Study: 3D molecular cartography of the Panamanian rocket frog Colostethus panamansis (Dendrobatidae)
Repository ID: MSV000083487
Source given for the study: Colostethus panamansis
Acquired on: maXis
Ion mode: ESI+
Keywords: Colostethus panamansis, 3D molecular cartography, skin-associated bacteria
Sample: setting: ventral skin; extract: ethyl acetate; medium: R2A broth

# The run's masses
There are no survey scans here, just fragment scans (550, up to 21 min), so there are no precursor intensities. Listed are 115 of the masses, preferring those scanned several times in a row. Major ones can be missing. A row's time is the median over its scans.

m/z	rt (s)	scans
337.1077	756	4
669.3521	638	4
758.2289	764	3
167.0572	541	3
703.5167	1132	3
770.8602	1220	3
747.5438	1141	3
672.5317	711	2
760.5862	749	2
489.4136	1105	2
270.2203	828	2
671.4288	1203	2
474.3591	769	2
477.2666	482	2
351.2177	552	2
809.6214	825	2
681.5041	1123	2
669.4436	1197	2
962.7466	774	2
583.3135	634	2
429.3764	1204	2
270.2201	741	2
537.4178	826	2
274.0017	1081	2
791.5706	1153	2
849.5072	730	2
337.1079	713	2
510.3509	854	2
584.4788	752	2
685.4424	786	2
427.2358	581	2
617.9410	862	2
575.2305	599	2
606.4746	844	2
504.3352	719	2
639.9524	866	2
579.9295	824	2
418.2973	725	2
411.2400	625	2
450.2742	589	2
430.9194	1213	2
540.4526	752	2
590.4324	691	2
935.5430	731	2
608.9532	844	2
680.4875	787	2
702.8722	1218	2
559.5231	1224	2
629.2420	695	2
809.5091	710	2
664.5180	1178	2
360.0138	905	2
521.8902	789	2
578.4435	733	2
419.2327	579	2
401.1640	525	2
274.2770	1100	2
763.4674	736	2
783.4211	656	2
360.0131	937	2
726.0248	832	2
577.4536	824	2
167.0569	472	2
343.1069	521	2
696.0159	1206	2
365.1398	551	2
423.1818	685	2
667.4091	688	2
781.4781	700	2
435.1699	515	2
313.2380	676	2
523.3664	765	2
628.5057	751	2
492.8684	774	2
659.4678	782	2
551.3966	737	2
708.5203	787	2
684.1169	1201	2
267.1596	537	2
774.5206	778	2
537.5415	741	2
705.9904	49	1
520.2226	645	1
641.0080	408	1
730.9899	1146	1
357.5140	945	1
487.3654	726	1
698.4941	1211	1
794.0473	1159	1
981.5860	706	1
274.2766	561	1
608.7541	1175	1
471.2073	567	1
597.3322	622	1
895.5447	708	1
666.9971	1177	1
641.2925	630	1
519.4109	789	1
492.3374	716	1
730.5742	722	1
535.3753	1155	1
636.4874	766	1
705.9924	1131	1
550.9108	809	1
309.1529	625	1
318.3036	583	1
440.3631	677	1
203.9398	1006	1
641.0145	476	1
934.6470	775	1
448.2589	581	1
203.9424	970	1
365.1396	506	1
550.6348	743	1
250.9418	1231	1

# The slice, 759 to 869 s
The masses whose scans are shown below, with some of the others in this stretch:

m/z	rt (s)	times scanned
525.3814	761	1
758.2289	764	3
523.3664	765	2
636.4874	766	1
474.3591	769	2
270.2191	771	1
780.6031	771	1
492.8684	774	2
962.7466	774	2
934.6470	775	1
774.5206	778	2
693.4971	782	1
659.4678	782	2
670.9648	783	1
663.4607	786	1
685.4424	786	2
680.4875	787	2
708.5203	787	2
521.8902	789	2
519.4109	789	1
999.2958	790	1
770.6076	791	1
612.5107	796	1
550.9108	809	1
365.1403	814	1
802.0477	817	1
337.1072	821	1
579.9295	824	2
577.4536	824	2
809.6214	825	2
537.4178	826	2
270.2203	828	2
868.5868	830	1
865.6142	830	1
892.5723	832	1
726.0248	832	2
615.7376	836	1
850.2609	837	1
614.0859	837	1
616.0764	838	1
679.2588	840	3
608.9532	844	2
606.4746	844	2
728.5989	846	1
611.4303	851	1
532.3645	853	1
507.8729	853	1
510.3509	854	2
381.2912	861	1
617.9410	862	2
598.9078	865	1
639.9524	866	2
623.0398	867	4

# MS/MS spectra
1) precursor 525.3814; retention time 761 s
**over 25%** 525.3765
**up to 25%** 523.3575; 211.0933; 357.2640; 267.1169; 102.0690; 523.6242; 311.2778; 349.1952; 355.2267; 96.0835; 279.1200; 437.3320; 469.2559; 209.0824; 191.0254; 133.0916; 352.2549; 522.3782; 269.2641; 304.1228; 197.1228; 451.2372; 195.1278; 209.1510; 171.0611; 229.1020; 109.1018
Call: Tentative composition C28H54NaO7+. This scan alone may not settle the call.

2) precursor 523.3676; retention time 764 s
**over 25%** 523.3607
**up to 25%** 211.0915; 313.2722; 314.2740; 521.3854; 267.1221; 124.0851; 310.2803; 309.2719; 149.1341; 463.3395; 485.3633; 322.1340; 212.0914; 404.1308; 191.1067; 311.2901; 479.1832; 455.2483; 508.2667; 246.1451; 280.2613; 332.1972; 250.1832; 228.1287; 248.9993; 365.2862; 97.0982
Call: Tentative composition C28H52NaO7+. This ion alone may not settle the call.

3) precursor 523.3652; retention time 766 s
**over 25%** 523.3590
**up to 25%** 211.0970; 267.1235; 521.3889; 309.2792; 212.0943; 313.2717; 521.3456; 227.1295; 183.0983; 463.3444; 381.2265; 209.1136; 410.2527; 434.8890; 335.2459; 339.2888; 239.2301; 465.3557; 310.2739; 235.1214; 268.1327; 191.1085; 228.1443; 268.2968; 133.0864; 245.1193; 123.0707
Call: Tentative composition C28H52NaO7+.
Peak formulas, by exact mass:
523.3590: C28H52NaO7+ (precursor)
381.2265: C19H34NaO6+
335.2459: C17H35O6+
313.2717: C19H37O3+
245.1193: C15H17O3+
227.1295: C12H19O4+
211.0970: C11H15O4+
209.1136: C10H18NaO3+
191.1085: C12H15O2+
183.0983: C8H16NaO3+

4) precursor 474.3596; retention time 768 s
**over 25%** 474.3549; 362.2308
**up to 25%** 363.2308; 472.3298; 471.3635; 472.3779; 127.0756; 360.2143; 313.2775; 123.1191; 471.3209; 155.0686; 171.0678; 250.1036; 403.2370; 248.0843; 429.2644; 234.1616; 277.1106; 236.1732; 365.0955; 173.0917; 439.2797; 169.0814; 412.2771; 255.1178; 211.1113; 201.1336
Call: Tentative composition C29H48NO4+.
Peak formulas, by exact mass:
474.3549: C29H48NO4+ (precursor)
362.2308: C21H32NO4+
360.2143: C21H30NO4+
211.1113: C15H15O+
155.0686: C8H11O3+
127.0756: C7H11O2+

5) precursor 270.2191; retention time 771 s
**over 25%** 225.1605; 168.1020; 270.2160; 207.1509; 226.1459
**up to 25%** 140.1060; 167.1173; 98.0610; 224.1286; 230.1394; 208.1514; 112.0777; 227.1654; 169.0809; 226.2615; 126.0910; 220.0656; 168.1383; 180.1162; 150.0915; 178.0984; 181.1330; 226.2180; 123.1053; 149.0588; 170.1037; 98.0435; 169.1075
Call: Tentative composition C14H28N3O2+.
Peak formulas, by exact mass:
270.2160: C14H28N3O2+ (precursor)
225.1605: C12H21N2O2+ loss of C2H7N
207.1509: C12H19N2O+
181.1330: C10H17N2O+ loss of C4H11NO
168.1383: C10H18NO+
168.1020: C9H14NO2+
167.1173: C9H15N2O+
140.1060: C8H14NO+
126.0910: C7H12NO+
98.0610: C5H8NO+

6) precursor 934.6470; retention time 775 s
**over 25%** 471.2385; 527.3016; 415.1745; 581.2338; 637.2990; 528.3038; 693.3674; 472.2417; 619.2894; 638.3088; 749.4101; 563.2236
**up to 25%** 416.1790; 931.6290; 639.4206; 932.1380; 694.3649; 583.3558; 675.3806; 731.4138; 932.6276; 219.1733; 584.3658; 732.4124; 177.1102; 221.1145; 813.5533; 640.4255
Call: [M+NH4]+ of C56H84O10; best candidate, uncertain: CC(C)(C)c1cc(CCC(=O)OCC(CO)(COC(=O)CCc2cc(C(C)(C)C)c(O)c(C(C)(C)C)c2)COC(=O)CCc2cc(C(C)(C)C)c(O)c(C(C)(C)C)c2)cc(C(C)(C)C)c1O.
Peak formulas, by exact mass:
813.5533: C48H77O10+
694.3649: C39H52NO10+
693.3674: C40H53O10+
639.4206: C39H59O7+
637.2990: C36H45O10+
581.2338: C32H37O10+
527.3016: C31H43O7+
471.2385: C27H35O7+
415.1745: C23H27O7+
219.1733: C15H23O+

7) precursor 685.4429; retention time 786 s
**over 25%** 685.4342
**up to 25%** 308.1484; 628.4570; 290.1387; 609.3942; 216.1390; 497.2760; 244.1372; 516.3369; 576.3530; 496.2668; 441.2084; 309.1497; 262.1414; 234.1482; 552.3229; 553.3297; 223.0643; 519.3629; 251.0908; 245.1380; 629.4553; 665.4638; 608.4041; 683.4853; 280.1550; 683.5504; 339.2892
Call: [M+Na]+ of C42H63O4P; best candidate, uncertain: Tris(2,4-di-tert-butylphenyl)phosphate, CC(C)(C)c1ccc(OP(=O)(Oc2ccc(C(C)(C)C)cc2C(C)(C)C)Oc2ccc(C(C)(C)C)cc2C(C)(C)C)c(C(C)(C)C)c1. This ion alone may not settle the call.

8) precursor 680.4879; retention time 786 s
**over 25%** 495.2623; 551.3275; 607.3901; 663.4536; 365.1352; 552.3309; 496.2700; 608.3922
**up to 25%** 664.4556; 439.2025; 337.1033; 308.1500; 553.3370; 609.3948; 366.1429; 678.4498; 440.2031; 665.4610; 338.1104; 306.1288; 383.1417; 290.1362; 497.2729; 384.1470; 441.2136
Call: Appears at about the same time as scan 7, and the two masses fit one molecule, C42H63O4P, as [M+Na]+ there and [M+NH4]+ here. That would make the ion C42H67NO4P+.
Peak formulas, by exact mass:
663.4536: C42H64O4P+ loss of NH3
607.3901: C38H56O4P+ loss of C4H11N
551.3275: C34H48O4P+
495.2623: C30H40O4P+
439.2025: C26H32O4P+

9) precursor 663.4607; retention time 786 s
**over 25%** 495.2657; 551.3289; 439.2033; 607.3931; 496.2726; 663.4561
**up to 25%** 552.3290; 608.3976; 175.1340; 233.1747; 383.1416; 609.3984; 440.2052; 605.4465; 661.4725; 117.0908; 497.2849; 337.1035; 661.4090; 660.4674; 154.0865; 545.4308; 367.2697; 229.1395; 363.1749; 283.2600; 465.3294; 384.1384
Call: Comes out with scan 7, and the two masses fit one molecule, C42H63O4P, as [M+Na]+ there and [M+H]+ here. [M+H]+ of C42H63O4P, probably Tris(2,4-di-tert-butylphenyl)phosphate, CC(C)(C)c1ccc(OP(=O)(Oc2ccc(C(C)(C)C)cc2C(C)(C)C)Oc2ccc(C(C)(C)C)cc2C(C)(C)C)c(C(C)(C)C)c1.
Structure candidates for C42H63O4P [M+H]+, most likely first:
Tris(2,4-di-tert-butylphenyl)phosphate, CC(C)(C)c1ccc(OP(=O)(Oc2ccc(C(C)(C)C)cc2C(C)(C)C)Oc2ccc(C(C)(C)C)cc2C(C)(C)C)c(C(C)(C)C)c1: 80%
other: 20%
Peak formulas, by exact mass:
663.4561: C42H64O4P+ (precursor)
607.3931: C38H56O4P+ loss of C4H8
551.3289: C34H48O4P+
497.2849: C30H42O4P+
495.2657: C30H40O4P+
439.2033: C26H32O4P+
383.1416: C22H24O4P+

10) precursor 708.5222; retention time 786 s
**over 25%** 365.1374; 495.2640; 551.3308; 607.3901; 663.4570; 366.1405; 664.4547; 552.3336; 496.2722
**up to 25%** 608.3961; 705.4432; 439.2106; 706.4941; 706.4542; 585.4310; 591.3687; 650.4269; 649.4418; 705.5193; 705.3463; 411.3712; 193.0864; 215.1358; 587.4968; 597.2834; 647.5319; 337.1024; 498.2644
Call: Formula candidates: C44H70NO6+ 0.14; C37H75NO9P+ 0.09.

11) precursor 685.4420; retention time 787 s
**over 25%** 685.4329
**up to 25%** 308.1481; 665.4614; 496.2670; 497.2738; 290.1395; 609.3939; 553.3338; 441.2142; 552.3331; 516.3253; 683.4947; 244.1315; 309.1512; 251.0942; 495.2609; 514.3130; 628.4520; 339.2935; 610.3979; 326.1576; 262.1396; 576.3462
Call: Appears at about the same time as scan 9, and the two masses fit one molecule, C42H63O4P, as [M+H]+ there and [M+Na]+ here. The ion is then C42H63NaO4P+.

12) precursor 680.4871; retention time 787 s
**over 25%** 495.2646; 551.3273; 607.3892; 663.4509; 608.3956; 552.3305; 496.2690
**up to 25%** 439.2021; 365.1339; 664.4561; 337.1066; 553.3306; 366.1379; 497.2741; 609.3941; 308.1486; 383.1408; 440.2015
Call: Appears at about the same time as scan 9, and the two masses fit one molecule, C42H63O4P, as [M+H]+ there and [M+NH4]+ here. So this ion is probably C42H67NO4P+.
Peak formulas, by exact mass:
664.4561: C41H63NO4P+ loss of CH4
663.4509: C42H64O4P+ loss of NH3
607.3892: C38H56O4P+ loss of C4H11N
551.3273: C34H48O4P+
495.2646: C30H40O4P+
439.2021: C26H32O4P+

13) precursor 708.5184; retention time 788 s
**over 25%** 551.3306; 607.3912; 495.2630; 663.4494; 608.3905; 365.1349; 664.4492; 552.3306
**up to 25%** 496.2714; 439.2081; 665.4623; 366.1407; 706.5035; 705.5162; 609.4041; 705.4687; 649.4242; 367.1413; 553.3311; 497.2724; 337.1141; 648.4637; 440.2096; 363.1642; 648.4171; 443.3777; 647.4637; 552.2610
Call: Formula candidates: C37H75NO9P+ 0.15.

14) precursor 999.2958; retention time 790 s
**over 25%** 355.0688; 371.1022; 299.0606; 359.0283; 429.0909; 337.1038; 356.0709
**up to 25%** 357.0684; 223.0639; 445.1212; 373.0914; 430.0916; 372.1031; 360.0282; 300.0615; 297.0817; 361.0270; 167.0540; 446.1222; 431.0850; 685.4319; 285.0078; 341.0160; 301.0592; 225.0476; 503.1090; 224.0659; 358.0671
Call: Likely siloxane background ion.

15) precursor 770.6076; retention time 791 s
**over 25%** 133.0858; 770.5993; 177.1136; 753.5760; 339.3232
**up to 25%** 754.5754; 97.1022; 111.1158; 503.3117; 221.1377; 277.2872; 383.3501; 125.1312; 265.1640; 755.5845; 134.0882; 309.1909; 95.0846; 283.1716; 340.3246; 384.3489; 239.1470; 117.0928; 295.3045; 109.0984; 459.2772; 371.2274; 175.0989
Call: Losses from the precursor: NH3 to 753.5760. Small ions: 125.1312 C9H17+, 117.0928 C6H13O2+, 111.1158 C8H15+, 97.1022 C7H13+.

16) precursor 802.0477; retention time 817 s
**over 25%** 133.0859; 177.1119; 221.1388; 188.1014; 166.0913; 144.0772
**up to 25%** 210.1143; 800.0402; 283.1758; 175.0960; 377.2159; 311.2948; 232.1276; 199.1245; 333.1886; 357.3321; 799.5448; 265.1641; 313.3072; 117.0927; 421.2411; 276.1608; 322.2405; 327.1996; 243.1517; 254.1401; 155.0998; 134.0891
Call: Small ions: 117.0927 C6H13O2+.

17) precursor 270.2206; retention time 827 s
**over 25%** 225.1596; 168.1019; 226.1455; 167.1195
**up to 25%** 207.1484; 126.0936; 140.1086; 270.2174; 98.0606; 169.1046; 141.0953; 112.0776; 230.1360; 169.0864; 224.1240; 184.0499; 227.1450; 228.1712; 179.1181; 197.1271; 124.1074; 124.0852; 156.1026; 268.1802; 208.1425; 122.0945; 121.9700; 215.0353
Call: Tentative composition C14H28N3O2+. This scan alone may not settle the call.
Peak formulas, by exact mass:
270.2174: C14H28N3O2+ (precursor)
228.1712: C11H22N3O2+ loss of C3H6
225.1596: C12H21N2O2+ loss of C2H7N
207.1484: C12H19N2O+
197.1271: C10H17N2O2+ loss of C4H11N
168.1019: C9H14NO2+
167.1195: C9H15N2O+
140.1086: C8H14NO+
112.0776: C6H10NO+
98.0606: C5H8NO+

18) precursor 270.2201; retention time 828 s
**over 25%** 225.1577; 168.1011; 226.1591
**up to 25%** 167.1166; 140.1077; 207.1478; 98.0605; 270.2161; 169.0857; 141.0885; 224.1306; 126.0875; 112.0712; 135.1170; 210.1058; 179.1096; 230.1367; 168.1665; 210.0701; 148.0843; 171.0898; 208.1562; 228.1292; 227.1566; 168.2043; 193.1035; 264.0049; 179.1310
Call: C14H28N3O2+; most likely C14H27N3O2 as [M+H]+. No structure assigned.
Peak formulas, by exact mass:
270.2161: C14H28N3O2+ (precursor)
225.1577: C12H21N2O2+ loss of C2H7N
207.1478: C12H19N2O+
168.1011: C9H14NO2+
167.1166: C9H15N2O+
140.1077: C8H14NO+
135.1170: C10H15+
98.0605: C5H8NO+

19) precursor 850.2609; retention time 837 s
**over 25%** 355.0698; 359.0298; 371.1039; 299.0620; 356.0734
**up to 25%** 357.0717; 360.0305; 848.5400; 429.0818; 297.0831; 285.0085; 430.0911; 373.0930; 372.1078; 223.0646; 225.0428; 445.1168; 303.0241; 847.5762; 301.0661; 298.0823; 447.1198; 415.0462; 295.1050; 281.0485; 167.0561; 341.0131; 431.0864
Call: Likely siloxane background ion.

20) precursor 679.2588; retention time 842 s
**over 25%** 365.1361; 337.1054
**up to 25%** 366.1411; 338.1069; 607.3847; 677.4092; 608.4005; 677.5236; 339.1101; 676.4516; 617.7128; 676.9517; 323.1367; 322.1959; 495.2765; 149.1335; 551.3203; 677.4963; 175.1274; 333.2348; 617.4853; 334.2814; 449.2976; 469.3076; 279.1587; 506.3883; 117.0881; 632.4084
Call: Formula candidates: C33H43O15+ 0.36.

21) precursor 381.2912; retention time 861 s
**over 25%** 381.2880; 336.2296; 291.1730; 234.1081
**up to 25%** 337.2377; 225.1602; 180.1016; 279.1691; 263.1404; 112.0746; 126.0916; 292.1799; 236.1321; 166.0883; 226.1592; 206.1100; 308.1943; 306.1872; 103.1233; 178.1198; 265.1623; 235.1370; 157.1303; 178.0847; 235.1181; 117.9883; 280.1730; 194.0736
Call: C20H37N4O3+; most likely C20H36N4O3 as [M+H]+. No structure assigned.
Peak formulas, by exact mass:
381.2880: C20H37N4O3+ (precursor)
336.2296: C18H30N3O3+ loss of C2H7N
308.1943: C16H26N3O3+ loss of C4H11N
279.1691: C15H23N2O3+
225.1602: C12H21N2O2+
180.1016: C10H14NO2+
178.1198: C6H16N3O3+
126.0916: C7H12NO+
112.0746: C6H10NO+
103.1233: C5H15N2+

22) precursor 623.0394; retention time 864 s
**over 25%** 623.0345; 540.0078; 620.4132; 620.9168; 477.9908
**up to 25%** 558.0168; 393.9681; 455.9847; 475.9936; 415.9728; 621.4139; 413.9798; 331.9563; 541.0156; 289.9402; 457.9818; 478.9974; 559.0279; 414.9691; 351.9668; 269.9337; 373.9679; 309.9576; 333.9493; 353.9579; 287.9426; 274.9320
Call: Likely inorganic or metal-containing ion.

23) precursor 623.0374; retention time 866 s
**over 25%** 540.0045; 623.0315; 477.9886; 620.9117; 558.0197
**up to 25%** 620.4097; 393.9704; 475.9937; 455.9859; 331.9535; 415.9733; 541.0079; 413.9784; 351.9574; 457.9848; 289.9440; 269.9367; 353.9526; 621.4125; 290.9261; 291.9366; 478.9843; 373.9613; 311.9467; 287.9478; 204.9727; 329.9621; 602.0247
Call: Likely inorganic or metal-containing ion. This scan alone may not settle the call.

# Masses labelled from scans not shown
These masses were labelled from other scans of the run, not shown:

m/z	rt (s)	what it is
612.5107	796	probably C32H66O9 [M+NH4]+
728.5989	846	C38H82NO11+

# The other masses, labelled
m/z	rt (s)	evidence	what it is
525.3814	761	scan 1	tentatively C28H54NaO7+
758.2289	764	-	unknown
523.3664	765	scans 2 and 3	tentatively C28H52NaO7+
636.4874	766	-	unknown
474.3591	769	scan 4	tentatively C29H48NO4+
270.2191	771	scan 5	tentatively C14H28N3O2+
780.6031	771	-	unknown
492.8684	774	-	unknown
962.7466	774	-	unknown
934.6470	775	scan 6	tentatively CC(C)(C)c1cc(CCC(=O)OCC(CO)(COC(=O)CCc2cc(C(C)(C)C)c(O)c(C(C)(C)C)c2)COC(=O)CCc2cc(C(C)(C)C)c(O)c(C(C)(C)C)c2)cc(C(C)(C)C)c1O, C56H84O10 [M+NH4]+, usually a lab contaminant
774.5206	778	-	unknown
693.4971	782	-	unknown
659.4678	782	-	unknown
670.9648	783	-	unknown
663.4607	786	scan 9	likely Tris(2,4-di-tert-butylphenyl)phosphate, C42H63O4P [M+H]+, usually a lab contaminant
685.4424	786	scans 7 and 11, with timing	probably [M+Na]+ of the molecule that gives 663.4607 (likely Tris(2,4-di-tert-butylphenyl)phosphate), usually a lab contaminant
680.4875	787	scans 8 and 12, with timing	probably [M+NH4]+ of the molecule that gives 663.4607 (likely Tris(2,4-di-tert-butylphenyl)phosphate), usually a lab contaminant
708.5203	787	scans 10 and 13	unknown
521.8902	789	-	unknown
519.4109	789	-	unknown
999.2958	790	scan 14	probably a siloxane background ion
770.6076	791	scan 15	unknown
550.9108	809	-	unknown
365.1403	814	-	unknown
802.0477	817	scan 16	unknown
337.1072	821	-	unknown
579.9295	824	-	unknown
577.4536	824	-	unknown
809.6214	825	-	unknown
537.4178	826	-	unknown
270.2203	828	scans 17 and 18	probably C14H27N3O2 [M+H]+
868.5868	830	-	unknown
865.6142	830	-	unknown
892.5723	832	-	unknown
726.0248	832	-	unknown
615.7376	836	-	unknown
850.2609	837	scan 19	probably a siloxane background ion
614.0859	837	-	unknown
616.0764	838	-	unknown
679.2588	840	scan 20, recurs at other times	unknown (perhaps background, or a peak's tail)
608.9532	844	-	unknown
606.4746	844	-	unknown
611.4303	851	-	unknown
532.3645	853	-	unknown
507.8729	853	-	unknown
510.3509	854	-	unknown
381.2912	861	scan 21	probably C20H36N4O3 [M+H]+
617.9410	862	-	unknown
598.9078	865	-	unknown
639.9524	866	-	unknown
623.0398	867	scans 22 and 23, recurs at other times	probably an inorganic or metal-containing ion (perhaps background, or a peak's tail)

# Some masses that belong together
- At 786 s, 3 masses probably come from one molecule, likely Tris(2,4-di-tert-butylphenyl)phosphate (C42H63O4P), usually a lab contaminant: 663.4607 [M+H]+, 685.4424 [M+Na]+ and 680.4875 [M+NH4]+.